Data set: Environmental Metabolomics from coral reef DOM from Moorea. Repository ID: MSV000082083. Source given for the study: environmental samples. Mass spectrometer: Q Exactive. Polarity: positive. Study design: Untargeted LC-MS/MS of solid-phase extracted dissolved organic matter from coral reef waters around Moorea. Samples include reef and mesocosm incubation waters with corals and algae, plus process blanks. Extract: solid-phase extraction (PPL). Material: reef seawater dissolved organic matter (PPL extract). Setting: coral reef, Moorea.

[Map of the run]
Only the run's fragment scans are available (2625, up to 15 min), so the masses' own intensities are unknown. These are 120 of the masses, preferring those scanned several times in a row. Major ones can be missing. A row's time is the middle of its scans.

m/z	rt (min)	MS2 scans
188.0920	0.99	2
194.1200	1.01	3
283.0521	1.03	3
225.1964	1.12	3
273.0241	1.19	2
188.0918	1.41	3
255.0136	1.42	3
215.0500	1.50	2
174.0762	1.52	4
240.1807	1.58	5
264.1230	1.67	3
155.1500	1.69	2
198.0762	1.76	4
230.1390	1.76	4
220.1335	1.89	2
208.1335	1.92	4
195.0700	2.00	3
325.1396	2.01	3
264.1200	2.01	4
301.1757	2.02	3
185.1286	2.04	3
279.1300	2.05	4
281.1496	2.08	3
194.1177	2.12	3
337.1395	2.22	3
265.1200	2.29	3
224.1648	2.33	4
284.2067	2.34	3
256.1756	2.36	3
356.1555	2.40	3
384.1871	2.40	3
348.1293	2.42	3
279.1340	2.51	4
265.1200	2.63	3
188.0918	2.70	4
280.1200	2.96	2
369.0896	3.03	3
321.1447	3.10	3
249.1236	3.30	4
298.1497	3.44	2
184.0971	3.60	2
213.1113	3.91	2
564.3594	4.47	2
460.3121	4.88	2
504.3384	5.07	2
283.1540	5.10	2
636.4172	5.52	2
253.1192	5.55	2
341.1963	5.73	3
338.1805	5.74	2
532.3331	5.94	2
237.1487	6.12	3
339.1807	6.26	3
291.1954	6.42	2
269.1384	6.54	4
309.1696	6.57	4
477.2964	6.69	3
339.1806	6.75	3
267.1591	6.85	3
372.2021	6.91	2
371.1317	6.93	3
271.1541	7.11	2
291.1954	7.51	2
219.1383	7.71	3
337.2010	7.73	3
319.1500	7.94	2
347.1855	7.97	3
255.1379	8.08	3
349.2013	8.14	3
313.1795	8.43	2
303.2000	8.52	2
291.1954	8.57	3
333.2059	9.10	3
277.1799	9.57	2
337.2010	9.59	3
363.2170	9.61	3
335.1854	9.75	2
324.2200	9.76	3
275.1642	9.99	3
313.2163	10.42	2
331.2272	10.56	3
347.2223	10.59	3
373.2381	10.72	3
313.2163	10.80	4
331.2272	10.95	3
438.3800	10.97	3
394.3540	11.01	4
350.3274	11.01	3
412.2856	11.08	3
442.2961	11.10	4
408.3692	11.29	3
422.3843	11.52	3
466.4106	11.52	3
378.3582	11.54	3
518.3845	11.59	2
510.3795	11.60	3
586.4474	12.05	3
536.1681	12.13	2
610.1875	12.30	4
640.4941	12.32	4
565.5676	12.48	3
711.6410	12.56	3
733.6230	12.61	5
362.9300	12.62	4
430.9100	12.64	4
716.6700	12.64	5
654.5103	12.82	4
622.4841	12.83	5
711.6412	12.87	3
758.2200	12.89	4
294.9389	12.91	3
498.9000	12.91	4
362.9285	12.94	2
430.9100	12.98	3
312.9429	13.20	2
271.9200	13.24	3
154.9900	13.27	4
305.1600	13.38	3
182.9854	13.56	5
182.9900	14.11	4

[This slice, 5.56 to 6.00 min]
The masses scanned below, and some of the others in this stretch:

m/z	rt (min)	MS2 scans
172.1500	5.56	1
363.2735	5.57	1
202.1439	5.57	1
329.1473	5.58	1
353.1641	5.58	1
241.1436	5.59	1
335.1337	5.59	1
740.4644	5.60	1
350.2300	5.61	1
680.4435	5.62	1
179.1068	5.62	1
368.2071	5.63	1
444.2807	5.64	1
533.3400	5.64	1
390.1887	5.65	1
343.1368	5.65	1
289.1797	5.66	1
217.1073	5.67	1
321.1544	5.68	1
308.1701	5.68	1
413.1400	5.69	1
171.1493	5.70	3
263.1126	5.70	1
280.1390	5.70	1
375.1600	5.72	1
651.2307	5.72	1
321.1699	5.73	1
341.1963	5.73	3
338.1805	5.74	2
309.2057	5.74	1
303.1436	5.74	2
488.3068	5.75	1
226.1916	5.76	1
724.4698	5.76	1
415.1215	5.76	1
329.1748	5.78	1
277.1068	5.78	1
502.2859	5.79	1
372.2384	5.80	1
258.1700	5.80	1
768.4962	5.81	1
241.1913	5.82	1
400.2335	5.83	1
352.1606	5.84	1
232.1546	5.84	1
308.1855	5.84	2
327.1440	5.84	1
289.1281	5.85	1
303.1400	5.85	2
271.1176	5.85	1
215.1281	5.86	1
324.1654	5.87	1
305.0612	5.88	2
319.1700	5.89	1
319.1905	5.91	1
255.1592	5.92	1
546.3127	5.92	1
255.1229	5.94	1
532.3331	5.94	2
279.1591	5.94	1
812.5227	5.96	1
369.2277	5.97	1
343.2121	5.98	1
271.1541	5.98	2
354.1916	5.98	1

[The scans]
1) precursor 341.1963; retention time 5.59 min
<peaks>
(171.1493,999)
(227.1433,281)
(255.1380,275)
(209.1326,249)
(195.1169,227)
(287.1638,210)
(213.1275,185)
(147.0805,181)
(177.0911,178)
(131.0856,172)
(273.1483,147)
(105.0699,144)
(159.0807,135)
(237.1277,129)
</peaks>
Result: Tentative composition C18H29O6+. This ion alone may not settle the call. Estimated probability 0.88.
Peak formulas, by exact mass: 105.0699: C8H9+; 147.0805: C10H11O+; 159.0807: C11H11O+; 177.0911: C11H13O2+; 195.1169: C15H15+; 209.1326: C16H17+; 213.1275: C15H17O+; 227.1433: C16H19O+; 237.1277: C17H17O+; 255.1380: C17H19O2+; 273.1483: C17H21O3+; 287.1638: C18H23O3+ (3 H2O lost)

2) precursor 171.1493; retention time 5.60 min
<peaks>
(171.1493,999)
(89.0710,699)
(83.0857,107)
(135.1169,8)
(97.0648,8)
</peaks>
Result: C9H19N2O+; most likely C9H18N2O as [M+H]+. No structure assigned. Estimated probability 0.95.
Peak formulas, by exact mass: 83.0857: C6H11+ (C3H8N2O lost); 89.0710: C3H9N2O+ (C6H10 lost); 171.1493: C9H19N2O+ (precursor)

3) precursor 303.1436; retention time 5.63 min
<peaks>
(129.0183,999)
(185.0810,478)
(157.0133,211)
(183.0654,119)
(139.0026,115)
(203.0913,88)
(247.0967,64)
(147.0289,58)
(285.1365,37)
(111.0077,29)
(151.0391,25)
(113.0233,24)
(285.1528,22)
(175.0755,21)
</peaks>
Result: Composition C14H23O7+; not identified further. Estimated probability 1.00.
Peak formulas, by exact mass: 129.0183: C5H5O4+; 147.0289: C5H7O5+; 157.0133: C6H5O5+; 183.0654: C9H11O4+; 185.0810: C9H13O4+; 203.0913: C9H15O5+

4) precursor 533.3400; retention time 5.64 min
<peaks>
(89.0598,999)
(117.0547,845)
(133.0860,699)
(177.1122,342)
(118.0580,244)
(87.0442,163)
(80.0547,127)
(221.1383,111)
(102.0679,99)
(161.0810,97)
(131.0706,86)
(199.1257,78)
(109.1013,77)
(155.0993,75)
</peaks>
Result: Fragments with one fitting formula: 161.0810 C7H13O4+, 133.0860 C6H13O3+, 131.0706 C6H11O3+, 117.0547 C5H9O3+, 109.1013 C8H13+, 89.0598 C4H9O2+, 87.0442 C4H7O2+. Often a marker: 133.0860 (polyethylene glycol unit), 89.0598 (polyethylene glycol unit); isomers are possible.

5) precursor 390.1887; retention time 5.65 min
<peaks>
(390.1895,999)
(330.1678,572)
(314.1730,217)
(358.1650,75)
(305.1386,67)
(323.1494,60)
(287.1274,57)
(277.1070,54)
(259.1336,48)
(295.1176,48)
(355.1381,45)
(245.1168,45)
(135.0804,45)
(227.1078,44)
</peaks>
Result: Tentative composition C19H29NNaO6+. Estimated probability 0.59.
Peak formulas, by exact mass: 135.0804: C9H11O+; 245.1168: C15H17O3+; 259.1336: C16H19O3+; 277.1070: C15H17O5+; 287.1274: C17H19O4+; 295.1176: C15H19O6+ (C4H10NNa lost); 305.1386: C17H21O5+; 314.1730: C17H25NNaO3+ (C2H4O3 lost); 323.1494: C17H23O6+ (C2H6NNa lost); 330.1678: C17H25NNaO4+ (C2H4O2 lost); 390.1895: C19H29NNaO6+ (precursor)

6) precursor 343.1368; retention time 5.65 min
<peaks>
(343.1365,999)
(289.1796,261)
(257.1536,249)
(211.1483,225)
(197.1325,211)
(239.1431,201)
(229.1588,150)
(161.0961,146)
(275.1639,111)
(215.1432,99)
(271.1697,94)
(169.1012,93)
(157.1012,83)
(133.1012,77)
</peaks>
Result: Composition C14H24NaO8+; not identified further. This ion alone may not settle the call. Some main peaks are unassigned, so the spectrum may be mixed.

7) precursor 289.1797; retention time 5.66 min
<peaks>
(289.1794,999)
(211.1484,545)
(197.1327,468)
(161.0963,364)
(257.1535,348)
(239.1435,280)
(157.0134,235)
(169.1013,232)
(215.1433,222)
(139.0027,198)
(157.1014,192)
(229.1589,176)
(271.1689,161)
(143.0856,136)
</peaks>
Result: Composition C18H25O3+; not identified further. Estimated probability 1.00.
Peak formulas, by exact mass: 143.0856: C11H11+; 157.1014: C12H13+; 161.0963: C11H13O+; 169.1013: C13H13+; 197.1327: C15H17+ (C3H8O3 lost); 211.1484: C16H19+ (C2H6O3 lost); 215.1433: C15H19O+ (C3H6O2 lost); 229.1589: C16H21O+ (C2H4O2 lost); 239.1435: C17H19O+; 257.1535: C17H21O2+ (CH4O lost); 271.1689: C18H23O2+ (H2O lost); 289.1794: C18H25O3+ (precursor)

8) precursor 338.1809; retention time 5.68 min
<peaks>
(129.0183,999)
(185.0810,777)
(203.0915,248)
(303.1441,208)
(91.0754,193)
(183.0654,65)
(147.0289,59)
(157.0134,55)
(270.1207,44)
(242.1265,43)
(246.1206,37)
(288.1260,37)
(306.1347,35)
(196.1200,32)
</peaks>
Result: C14H28NO8+; most likely C14H24O8 as [M+NH4]+. No structure assigned. Estimated probability 0.98. Class: Carboxylic acids and derivatives.
Peak formulas, by exact mass: 91.0754: C4H11O2+; 129.0183: C5H5O4+; 147.0289: C5H7O5+; 157.0134: C6H5O5+; 183.0654: C9H11O4+; 185.0810: C9H13O4+; 203.0915: C9H15O5+; 303.1441: C14H23O7+ (H2O + NH3 lost)

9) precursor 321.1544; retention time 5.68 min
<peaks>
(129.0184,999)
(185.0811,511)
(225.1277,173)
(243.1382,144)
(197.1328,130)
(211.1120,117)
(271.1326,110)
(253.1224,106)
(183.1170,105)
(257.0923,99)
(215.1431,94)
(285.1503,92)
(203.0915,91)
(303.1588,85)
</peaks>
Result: Elutes with scan 8, and the two masses fit one molecule, C14H24O8, as [M+NH4]+ there and [M+H]+ here. The ion is then C14H25O8+.
Peak formulas, by exact mass: 129.0184: C5H5O4+; 185.0811: C9H13O4+; 203.0915: C9H15O5+

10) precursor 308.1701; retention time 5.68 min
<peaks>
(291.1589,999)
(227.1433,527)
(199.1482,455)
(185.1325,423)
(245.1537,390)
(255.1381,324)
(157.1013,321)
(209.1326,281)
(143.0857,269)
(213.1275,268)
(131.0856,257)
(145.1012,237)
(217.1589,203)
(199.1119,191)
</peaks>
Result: Tentative composition C13H26NO7+. This scan alone may not settle the call. Some main peaks are unassigned, so the spectrum may be mixed.

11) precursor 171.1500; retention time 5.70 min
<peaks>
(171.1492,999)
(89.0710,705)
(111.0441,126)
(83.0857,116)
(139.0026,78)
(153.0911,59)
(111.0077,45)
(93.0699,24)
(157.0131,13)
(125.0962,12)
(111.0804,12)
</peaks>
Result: C9H19N2O+; most likely C9H18N2O as [M+H]+. No structure assigned. Estimated probability 0.93.
Peak formulas, by exact mass: 83.0857: C6H11+ (C3H8N2O lost); 89.0710: C3H9N2O+ (C6H10 lost); 171.1492: C9H19N2O+ (precursor)
Candidates for C9H18N2O [M+H]+, with the chance of each: 2-amino-N-cyclohexylpropanamide, CC(N)C(=O)NC1CCCCC1, p=0.07; 3-amino-N-cyclohexylpropanamide, NCCC(=O)NC1CCCCC1, p=0.05; 3-(cyclohexylamino)propanamide, NC(=O)CCNC1CCCCC1, p=0.04; something else, p=0.84

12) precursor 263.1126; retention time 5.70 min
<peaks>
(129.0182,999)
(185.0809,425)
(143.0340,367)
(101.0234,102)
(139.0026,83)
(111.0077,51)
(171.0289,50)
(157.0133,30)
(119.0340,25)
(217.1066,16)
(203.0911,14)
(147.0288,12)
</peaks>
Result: C11H19O7+; most likely C11H18O7 as [M+H]+. No structure assigned. Estimated probability 1.00.
Peak formulas, by exact mass: 101.0234: C4H5O3+; 111.0077: C5H3O3+; 129.0182: C5H5O4+; 143.0340: C6H7O4+; 185.0809: C9H13O4+ (C2H6O3 lost)
Candidates for C11H18O7 [M+H]+, with the chance of each: CCCCOC(=O)CC(O)(CC(=O)OC)C(=O)O (in silico), p=0.05; CCCCOC(=O)CC(O)(CC(=O)O)C(=O)OC (in silico), p=0.04; CCCOC(=O)CC(O)(CC(=O)OC)C(=O)OC, p=0.03; something else, p=0.88

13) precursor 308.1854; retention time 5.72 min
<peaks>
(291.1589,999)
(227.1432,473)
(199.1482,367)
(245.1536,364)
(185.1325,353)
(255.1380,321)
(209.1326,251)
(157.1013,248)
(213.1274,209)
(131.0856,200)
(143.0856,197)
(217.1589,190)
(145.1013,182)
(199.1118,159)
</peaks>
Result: Level 3: related to the [M+NH4]+ ion of Ambrosic acid, C=C(C(=O)O)C1CC2(C)C(=O)CCC23OC1CC3C, with +C2H2 (+26.0157 Da). Formula C17H22O4, [M+NH4]+. Most simply C2H2 more (two carbons and a double bond), position undetermined. The scaffold is a hypothesis.
Peak formulas, by exact mass: 143.0856: C11H11+; 157.1013: C12H13+; 185.1325: C14H17+; 199.1118: C14H15O+; 199.1482: C15H19+; 209.1326: C16H17+; 213.1274: C15H17O+; 217.1589: C15H21O+ (C2H5NO3 lost); 227.1432: C16H19O+; 245.1536: C16H21O2+ (CH5NO2 lost); 255.1380: C17H19O2+ (2 H2O + NH3 lost); 291.1589: C17H23O4+ (NH3 lost)

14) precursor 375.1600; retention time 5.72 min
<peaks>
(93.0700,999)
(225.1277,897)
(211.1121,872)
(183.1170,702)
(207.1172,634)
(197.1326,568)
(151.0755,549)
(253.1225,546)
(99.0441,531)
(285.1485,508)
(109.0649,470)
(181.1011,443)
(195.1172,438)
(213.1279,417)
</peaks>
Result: Reads as calcium adduct ion (CaC18H27N2O4+). Estimated probability 0.55.

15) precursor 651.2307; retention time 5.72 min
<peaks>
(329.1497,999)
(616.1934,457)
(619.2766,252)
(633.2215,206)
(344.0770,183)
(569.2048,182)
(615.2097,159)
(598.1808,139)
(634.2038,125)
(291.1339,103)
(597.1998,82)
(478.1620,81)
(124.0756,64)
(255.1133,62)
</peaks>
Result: Losses from the precursor: NH3 to 634.2038, H2O to 633.2215, H2O + NH3 to 616.1934, 2 H2O to 615.2097. Candidate ion formulas, none certain: C30H37F2N4O8S+ 0.56; C32H35N4O11+ 0.33; C35H36N2NaO9+ 0.10. The first would be C30H36F2N4O8S as [M+H]+. Under C30H37F2N4O8S+: fragments: 634.2038 C30H34F2N3O8S+, 633.2215 C30H35F2N4O7S+, 616.1934 C30H32F2N3O7S+, 615.2097 C30H33F2N4O6S+, 598.1808 C30H30F2N3O6S+, 597.1998 C30H31F2N4O5S+, 124.0756 C7H10NO+.

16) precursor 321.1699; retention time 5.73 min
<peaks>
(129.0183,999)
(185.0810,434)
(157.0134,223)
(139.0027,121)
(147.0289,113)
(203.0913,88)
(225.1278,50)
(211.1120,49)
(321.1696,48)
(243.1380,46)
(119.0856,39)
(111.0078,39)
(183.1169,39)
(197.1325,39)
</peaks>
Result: Composition C18H25O5+; not identified further. Estimated probability 0.97.
Peak formulas, by exact mass: 129.0183: C5H5O4+; 147.0289: C5H7O5+; 157.0134: C6H5O5+; 185.0810: C9H13O4+; 203.0913: C9H15O5+; 211.1120: C15H15O+; 225.1278: C16H17O+; 243.1380: C16H19O2+ (C2H6O3 lost); 321.1696: C18H25O5+ (precursor)

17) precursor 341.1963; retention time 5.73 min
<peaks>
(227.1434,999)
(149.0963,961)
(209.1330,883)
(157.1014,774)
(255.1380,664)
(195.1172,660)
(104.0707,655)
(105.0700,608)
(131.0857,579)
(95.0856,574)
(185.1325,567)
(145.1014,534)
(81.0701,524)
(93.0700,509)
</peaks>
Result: C18H29O6+; most likely C18H28O6 as [M+H]+. No structure assigned. Estimated probability 0.93.
Peak formulas, by exact mass: 81.0701: C6H9+; 93.0700: C7H9+; 95.0856: C7H11+; 105.0700: C8H9+; 149.0963: C10H13O+; 157.1014: C12H13+; 185.1325: C14H17+; 195.1172: C15H15+; 209.1330: C16H17+; 227.1434: C16H19O+; 255.1380: C17H19O2+

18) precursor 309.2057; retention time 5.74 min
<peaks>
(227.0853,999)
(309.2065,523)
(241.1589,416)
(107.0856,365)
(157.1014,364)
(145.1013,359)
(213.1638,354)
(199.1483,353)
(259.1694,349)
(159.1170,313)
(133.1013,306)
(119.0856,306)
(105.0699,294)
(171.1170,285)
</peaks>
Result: Composition C18H29O4+; not identified further. Estimated probability 0.97.
Peak formulas, by exact mass: 105.0699: C8H9+; 107.0856: C8H11+; 119.0856: C9H11+; 133.1013: C10H13+; 157.1014: C12H13+; 159.1170: C12H15+; 199.1483: C15H19+; 213.1638: C16H21+; 241.1589: C17H21O+; 259.1694: C17H23O2+; 309.2065: C18H29O4+ (precursor)

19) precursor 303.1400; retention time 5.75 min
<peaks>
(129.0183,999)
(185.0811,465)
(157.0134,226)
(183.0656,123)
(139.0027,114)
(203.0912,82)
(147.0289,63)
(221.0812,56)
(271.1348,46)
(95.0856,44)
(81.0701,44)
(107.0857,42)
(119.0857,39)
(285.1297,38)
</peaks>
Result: No confident match or formula.

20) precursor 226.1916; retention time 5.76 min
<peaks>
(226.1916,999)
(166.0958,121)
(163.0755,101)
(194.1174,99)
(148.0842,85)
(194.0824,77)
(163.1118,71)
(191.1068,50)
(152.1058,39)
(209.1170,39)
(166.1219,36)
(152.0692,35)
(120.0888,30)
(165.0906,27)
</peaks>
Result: Tentative composition C12H24N3O+. This ion alone may not settle the call.

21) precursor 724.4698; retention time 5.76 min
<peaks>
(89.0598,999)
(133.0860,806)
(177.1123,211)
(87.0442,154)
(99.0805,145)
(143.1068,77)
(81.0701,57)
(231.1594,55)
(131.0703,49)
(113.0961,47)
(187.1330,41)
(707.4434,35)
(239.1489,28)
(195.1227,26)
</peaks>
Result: Tentative composition C32H70NO16+. Estimated probability 0.59.
Peak formulas, by exact mass: 81.0701: C6H9+; 87.0442: C4H7O2+; 89.0598: C4H9O2+; 99.0805: C6H11O+; 113.0961: C7H13O+; 131.0703: C6H11O3+; 133.0860: C6H13O3+; 143.1068: C8H15O2+; 177.1123: C8H17O4+; 187.1330: C10H19O3+; 231.1594: C12H23O4+
Candidates for C32H66O16 [M+NH4]+, with the chance of each: OCCOCCOCCOCCOCCOCCOCCOCCCCOCCOCCOCCOCCOCCOCCOCCO (in silico), p=0.11; CCOCCOCCOCCOCCOCCOCCOCCOCCOCCOCCOCCOCCOCCOCCOCCO, p=0.04; something else, p=0.85

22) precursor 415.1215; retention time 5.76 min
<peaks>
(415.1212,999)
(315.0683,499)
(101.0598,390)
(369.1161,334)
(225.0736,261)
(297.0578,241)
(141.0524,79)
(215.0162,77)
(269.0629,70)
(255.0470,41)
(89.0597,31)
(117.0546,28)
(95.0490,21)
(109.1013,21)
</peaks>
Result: C16H24NaO11+; most likely C16H24O11 as [M+Na]+. No structure assigned. Estimated probability 0.95.
Peak formulas, by exact mass: 89.0597: C4H9O2+; 95.0490: C6H7O+; 101.0598: C5H9O2+; 109.1013: C8H13+; 117.0546: C5H9O3+; 141.0524: C5H10NaO3+; 215.0162: C6H8NaO7+; 225.0736: C9H14NaO5+; 255.0470: C9H12NaO7+; 269.0629: C10H14NaO7+; 297.0578: C11H14NaO8+; 315.0683: C11H16NaO9+; 369.1161: C15H22NaO9+ (CH2O2 lost); 415.1212: C16H24NaO11+ (precursor)

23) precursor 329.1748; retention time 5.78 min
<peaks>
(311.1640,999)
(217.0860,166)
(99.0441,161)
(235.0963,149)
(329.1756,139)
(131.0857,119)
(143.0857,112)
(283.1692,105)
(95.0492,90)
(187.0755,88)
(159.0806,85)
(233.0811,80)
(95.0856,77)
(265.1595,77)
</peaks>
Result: Composition C20H25O4+; not identified further. Estimated probability 1.00.
Peak formulas, by exact mass: 95.0492: C6H7O+; 95.0856: C7H11+; 99.0441: C5H7O2+; 143.0857: C11H11+; 159.0806: C11H11O+; 187.0755: C12H11O2+; 217.0860: C13H13O3+; 233.0811: C13H13O4+ (C7H12 lost); 235.0963: C13H15O4+ (C7H10 lost); 265.1595: C19H21O+ (CH2O2 + H2O lost); 283.1692: C19H23O2+ (CH2O2 lost); 311.1640: C20H23O3+ (H2O lost); 329.1756: C20H25O4+ (precursor)

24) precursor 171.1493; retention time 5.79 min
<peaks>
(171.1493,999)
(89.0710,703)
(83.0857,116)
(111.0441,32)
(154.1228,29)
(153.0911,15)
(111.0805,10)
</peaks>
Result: Composition C9H19N2O+; not identified further. Estimated probability 1.00.
Peak formulas, by exact mass: 83.0857: C6H11+ (C3H8N2O lost); 89.0710: C3H9N2O+ (C6H10 lost); 154.1228: C9H16NO+ (NH3 lost); 171.1493: C9H19N2O+ (precursor)

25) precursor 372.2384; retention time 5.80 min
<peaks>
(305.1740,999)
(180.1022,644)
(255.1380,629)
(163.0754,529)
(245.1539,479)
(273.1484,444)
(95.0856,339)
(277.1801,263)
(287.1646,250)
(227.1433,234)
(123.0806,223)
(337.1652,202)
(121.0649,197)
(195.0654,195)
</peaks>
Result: Composition C19H34NO6+; not identified further. Estimated probability 0.99.
Peak formulas, by exact mass: 95.0856: C7H11+; 121.0649: C8H9O+; 123.0806: C8H11O+; 163.0754: C10H11O2+; 180.1022: C10H14NO2+; 195.0654: C10H11O4+; 227.1433: C16H19O+; 245.1539: C16H21O2+; 255.1380: C17H19O2+; 273.1484: C17H21O3+; 277.1801: C17H25O3+; 287.1646: C18H23O3+

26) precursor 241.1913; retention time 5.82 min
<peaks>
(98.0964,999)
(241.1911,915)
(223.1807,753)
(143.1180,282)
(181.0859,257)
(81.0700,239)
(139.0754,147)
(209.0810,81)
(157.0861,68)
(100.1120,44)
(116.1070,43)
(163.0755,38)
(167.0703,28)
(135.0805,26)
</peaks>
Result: Composition C13H25N2O2+; not identified further. Estimated probability 0.99.
Peak formulas, by exact mass: 81.0700: C6H9+; 98.0964: C6H12N+; 100.1120: C6H14N+; 116.1070: C6H14NO+; 139.0754: C8H11O2+; 143.1180: C7H15N2O+ (C6H10O lost); 223.1807: C13H23N2O+ (H2O lost); 241.1911: C13H25N2O2+ (precursor)

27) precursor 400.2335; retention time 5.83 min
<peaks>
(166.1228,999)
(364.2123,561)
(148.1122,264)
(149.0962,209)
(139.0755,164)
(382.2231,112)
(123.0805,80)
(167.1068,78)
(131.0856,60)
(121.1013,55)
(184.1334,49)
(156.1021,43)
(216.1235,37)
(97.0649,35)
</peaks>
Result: Composition C20H34NO7+; not identified further. Estimated probability 1.00.
Peak formulas, by exact mass: 121.1013: C9H13+; 123.0805: C8H11O+; 139.0755: C8H11O2+; 148.1122: C10H14N+; 149.0962: C10H13O+; 156.1021: C8H14NO2+; 166.1228: C10H16NO+; 167.1068: C10H15O2+; 184.1334: C10H18NO2+; 364.2123: C20H30NO5+ (2 H2O lost); 382.2231: C20H32NO6+ (H2O lost)

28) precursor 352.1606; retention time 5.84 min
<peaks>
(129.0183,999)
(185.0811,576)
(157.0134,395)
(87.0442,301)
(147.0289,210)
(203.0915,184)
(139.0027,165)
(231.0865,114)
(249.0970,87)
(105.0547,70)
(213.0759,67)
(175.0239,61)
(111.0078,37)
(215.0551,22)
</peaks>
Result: C14H26NO9+; most likely C14H22O9 as [M+NH4]+. No structure assigned. Estimated probability 0.99. Class: Carboxylic acids and derivatives.
Peak formulas, by exact mass: 87.0442: C4H7O2+; 105.0547: C4H9O3+; 129.0183: C5H5O4+; 147.0289: C5H7O5+; 157.0134: C6H5O5+; 175.0239: C6H7O6+; 185.0811: C9H13O4+; 203.0915: C9H15O5+; 231.0865: C10H15O6+; 249.0970: C10H17O7+

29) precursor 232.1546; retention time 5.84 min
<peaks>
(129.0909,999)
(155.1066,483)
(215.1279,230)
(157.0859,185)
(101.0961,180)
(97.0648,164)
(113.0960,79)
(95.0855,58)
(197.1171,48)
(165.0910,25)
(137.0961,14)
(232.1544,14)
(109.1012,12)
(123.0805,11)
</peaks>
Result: Composition C11H22NO4+; not identified further. Estimated probability 1.00.
Peak formulas, by exact mass: 95.0855: C7H11+; 97.0648: C6H9O+; 101.0961: C6H13O+; 113.0960: C7H13O+; 129.0909: C7H13O2+; 155.1066: C9H15O2+ (C2H7NO2 lost); 157.0859: C8H13O3+ (C3H9NO lost); 197.1171: C11H17O3+ (H2O + NH3 lost); 215.1279: C11H19O4+ (NH3 lost); 232.1544: C11H22NO4+ (precursor)

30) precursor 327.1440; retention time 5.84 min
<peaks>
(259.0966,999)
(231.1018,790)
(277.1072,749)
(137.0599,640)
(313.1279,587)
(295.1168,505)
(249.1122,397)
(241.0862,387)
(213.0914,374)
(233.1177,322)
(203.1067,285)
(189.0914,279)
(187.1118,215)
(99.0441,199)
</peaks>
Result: C16H23O7+; most likely C16H22O7 as [M+H]+. No structure assigned. Estimated probability 0.96.
Peak formulas, by exact mass: 99.0441: C5H7O2+; 137.0599: C8H9O2+; 187.1118: C13H15O+; 189.0914: C12H13O2+; 203.1067: C13H15O2+; 213.0914: C14H13O2+; 231.1018: C14H15O3+; 233.1177: C14H17O3+ (C2H6O4 lost); 241.0862: C15H13O3+; 249.1122: C14H17O4+ (C2H6O3 lost); 259.0966: C15H15O4+; 277.1072: C15H17O5+; 313.1279: C15H21O7+ (CH2 lost)

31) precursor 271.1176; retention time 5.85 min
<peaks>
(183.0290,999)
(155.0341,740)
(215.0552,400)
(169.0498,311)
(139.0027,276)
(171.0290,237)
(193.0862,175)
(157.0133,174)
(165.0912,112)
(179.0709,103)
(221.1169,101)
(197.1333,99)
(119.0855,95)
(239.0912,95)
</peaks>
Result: Composition C13H19O6+; not identified further. Estimated probability 0.91.
Peak formulas, by exact mass: 119.0855: C9H11+; 155.0341: C7H7O4+; 157.0133: C6H5O5+; 165.0912: C10H13O2+; 169.0498: C8H9O4+; 171.0290: C7H7O5+; 179.0709: C10H11O3+ (C3H8O3 lost); 183.0290: C8H7O5+ (C5H12O lost); 193.0862: C11H13O3+ (C2H6O3 lost); 215.0552: C9H11O6+ (C4H8 lost); 239.0912: C12H15O5+ (CH4O lost)

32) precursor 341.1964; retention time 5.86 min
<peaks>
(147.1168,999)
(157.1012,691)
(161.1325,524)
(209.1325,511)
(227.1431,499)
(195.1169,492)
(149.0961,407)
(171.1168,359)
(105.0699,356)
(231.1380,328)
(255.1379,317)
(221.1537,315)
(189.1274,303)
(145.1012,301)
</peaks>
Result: Composition C18H29O6+; not identified further. Estimated probability 1.00.
Peak formulas, by exact mass: 105.0699: C8H9+; 147.1168: C11H15+; 149.0961: C10H13O+; 157.1012: C12H13+; 161.1325: C12H17+; 171.1168: C13H15+; 189.1274: C13H17O+; 195.1169: C15H15+; 209.1325: C16H17+; 221.1537: C14H21O2+; 227.1431: C16H19O+; 231.1380: C15H19O2+; 255.1379: C17H19O2+

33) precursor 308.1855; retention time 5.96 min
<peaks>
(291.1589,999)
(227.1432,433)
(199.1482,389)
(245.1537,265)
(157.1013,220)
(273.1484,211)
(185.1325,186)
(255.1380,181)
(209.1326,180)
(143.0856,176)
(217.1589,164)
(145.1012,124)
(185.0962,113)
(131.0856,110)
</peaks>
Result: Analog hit: Ambrosic acid | C=C(C(=O)O)C1CC2(C)C(=O)CCC23OC1CC3C | [M+NH4]+ | delta +26.0157 | +C2H2. Ion C17H26NO4+, neutral C17H22O4. Likely change: C2H2 more (two carbons and a double bond). Treat the relationship as a lead only.
Peak formulas, by exact mass: 143.0856: C11H11+; 157.1013: C12H13+; 185.1325: C14H17+; 199.1482: C15H19+; 209.1326: C16H17+; 217.1589: C15H21O+ (C2H5NO3 lost); 227.1432: C16H19O+; 245.1537: C16H21O2+ (CH5NO2 lost); 255.1380: C17H19O2+ (2 H2O + NH3 lost); 273.1484: C17H21O3+ (H2O + NH3 lost); 291.1589: C17H23O4+ (NH3 lost)

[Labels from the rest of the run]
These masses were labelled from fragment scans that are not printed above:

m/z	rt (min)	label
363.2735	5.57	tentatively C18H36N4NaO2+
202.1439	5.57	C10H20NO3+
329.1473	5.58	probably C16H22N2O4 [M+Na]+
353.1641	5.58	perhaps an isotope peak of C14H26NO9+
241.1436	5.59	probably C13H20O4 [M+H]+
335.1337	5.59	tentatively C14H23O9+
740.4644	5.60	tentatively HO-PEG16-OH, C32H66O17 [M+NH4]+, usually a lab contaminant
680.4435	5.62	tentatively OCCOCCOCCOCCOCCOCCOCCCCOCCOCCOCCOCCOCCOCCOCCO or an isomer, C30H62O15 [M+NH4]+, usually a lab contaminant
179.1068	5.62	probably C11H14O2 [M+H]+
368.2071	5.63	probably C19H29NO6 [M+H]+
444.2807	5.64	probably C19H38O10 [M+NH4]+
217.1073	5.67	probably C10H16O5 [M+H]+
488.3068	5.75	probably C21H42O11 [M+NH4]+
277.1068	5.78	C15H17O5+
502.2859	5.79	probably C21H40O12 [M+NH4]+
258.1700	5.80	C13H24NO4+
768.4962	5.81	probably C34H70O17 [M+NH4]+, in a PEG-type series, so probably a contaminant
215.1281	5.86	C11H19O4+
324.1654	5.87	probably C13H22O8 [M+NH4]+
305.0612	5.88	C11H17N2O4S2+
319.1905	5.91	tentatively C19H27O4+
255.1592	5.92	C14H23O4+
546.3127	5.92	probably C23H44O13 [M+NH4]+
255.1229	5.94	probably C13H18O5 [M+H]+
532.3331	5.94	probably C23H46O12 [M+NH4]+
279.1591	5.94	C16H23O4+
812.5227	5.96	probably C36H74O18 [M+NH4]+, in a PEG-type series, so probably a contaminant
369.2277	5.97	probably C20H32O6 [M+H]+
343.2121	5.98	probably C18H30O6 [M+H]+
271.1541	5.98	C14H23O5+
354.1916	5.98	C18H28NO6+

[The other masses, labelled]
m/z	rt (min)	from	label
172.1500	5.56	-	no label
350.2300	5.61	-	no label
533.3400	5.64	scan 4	no label
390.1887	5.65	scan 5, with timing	probably [M+Na]+ of the molecule that gives 368.2071 (C19H29NO6)
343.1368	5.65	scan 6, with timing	probably [M+Na]+ of the molecule that gives 321.1544 (C14H24O8)
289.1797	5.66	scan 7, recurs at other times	C18H25O3+ (perhaps background, or a peak's tail)
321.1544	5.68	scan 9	probably C14H24O8 [M+H]+
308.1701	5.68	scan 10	tentatively C13H26NO7+ (the spectrum may be mixed)
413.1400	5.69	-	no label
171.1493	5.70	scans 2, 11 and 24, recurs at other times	probably C9H18N2O [M+H]+ (perhaps background, or a peak's tail)
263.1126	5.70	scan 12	probably C11H18O7 [M+H]+
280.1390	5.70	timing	probably [M+NH4]+ of the molecule that gives 263.1126 (C11H18O7)
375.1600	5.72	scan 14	probably a calcium adduct ion
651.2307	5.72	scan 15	no label
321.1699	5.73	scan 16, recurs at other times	C18H25O5+ (perhaps background, or a peak's tail)
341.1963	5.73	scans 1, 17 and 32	probably C18H28O6 [M+H]+
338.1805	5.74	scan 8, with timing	probably [M+NH4]+ of the molecule that gives 321.1544 (C14H24O8)
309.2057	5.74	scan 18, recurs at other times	C18H29O4+ (perhaps background, or a peak's tail)
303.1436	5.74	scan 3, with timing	probably [M+H-H2O]+ of the molecule that gives 321.1544 (C14H24O8)
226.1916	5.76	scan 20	tentatively C12H24N3O+
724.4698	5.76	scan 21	tentatively C32H70NO16+, in a PEG-type series, so probably a contaminant
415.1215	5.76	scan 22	probably C16H24O11 [M+Na]+
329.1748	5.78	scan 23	C20H25O4+
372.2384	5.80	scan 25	C19H34NO6+
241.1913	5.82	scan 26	C13H25N2O2+
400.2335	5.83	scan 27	C20H34NO7+
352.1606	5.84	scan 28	probably C14H22O9 [M+NH4]+
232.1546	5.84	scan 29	C11H22NO4+
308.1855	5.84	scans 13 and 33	probably C17H22O4 [M+NH4]+
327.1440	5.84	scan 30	probably C16H22O7 [M+H]+
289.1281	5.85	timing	probably [M+H-H2O]+ of the molecule that gives 324.1654 (C13H22O8)
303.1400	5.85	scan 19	no label
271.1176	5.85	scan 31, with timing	probably [M+H-2H2O]+ of the molecule that gives 324.1654 (C13H22O8)
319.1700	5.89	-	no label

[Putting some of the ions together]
- At 5.63 min, 2 masses probably come from one molecule, C19H29NO6: 368.2071 [M+H]+ and 390.1887 [M+Na]+.
- At 5.68 min, 4 masses probably come from one molecule, C14H24O8: 321.1544 [M+H]+, 343.1368 [M+Na]+, 338.1805 [M+NH4]+ and 303.1436 [M+H-H2O]+.
- At 5.70 min, 2 masses probably come from one molecule, C11H18O7: 263.1126 [M+H]+ and 280.1390 [M+NH4]+.
- At 5.87 min, 3 masses probably come from one molecule, C13H22O8: 324.1654 [M+NH4]+, 289.1281 [M+H-H2O]+ and 271.1176 [M+H-2H2O]+.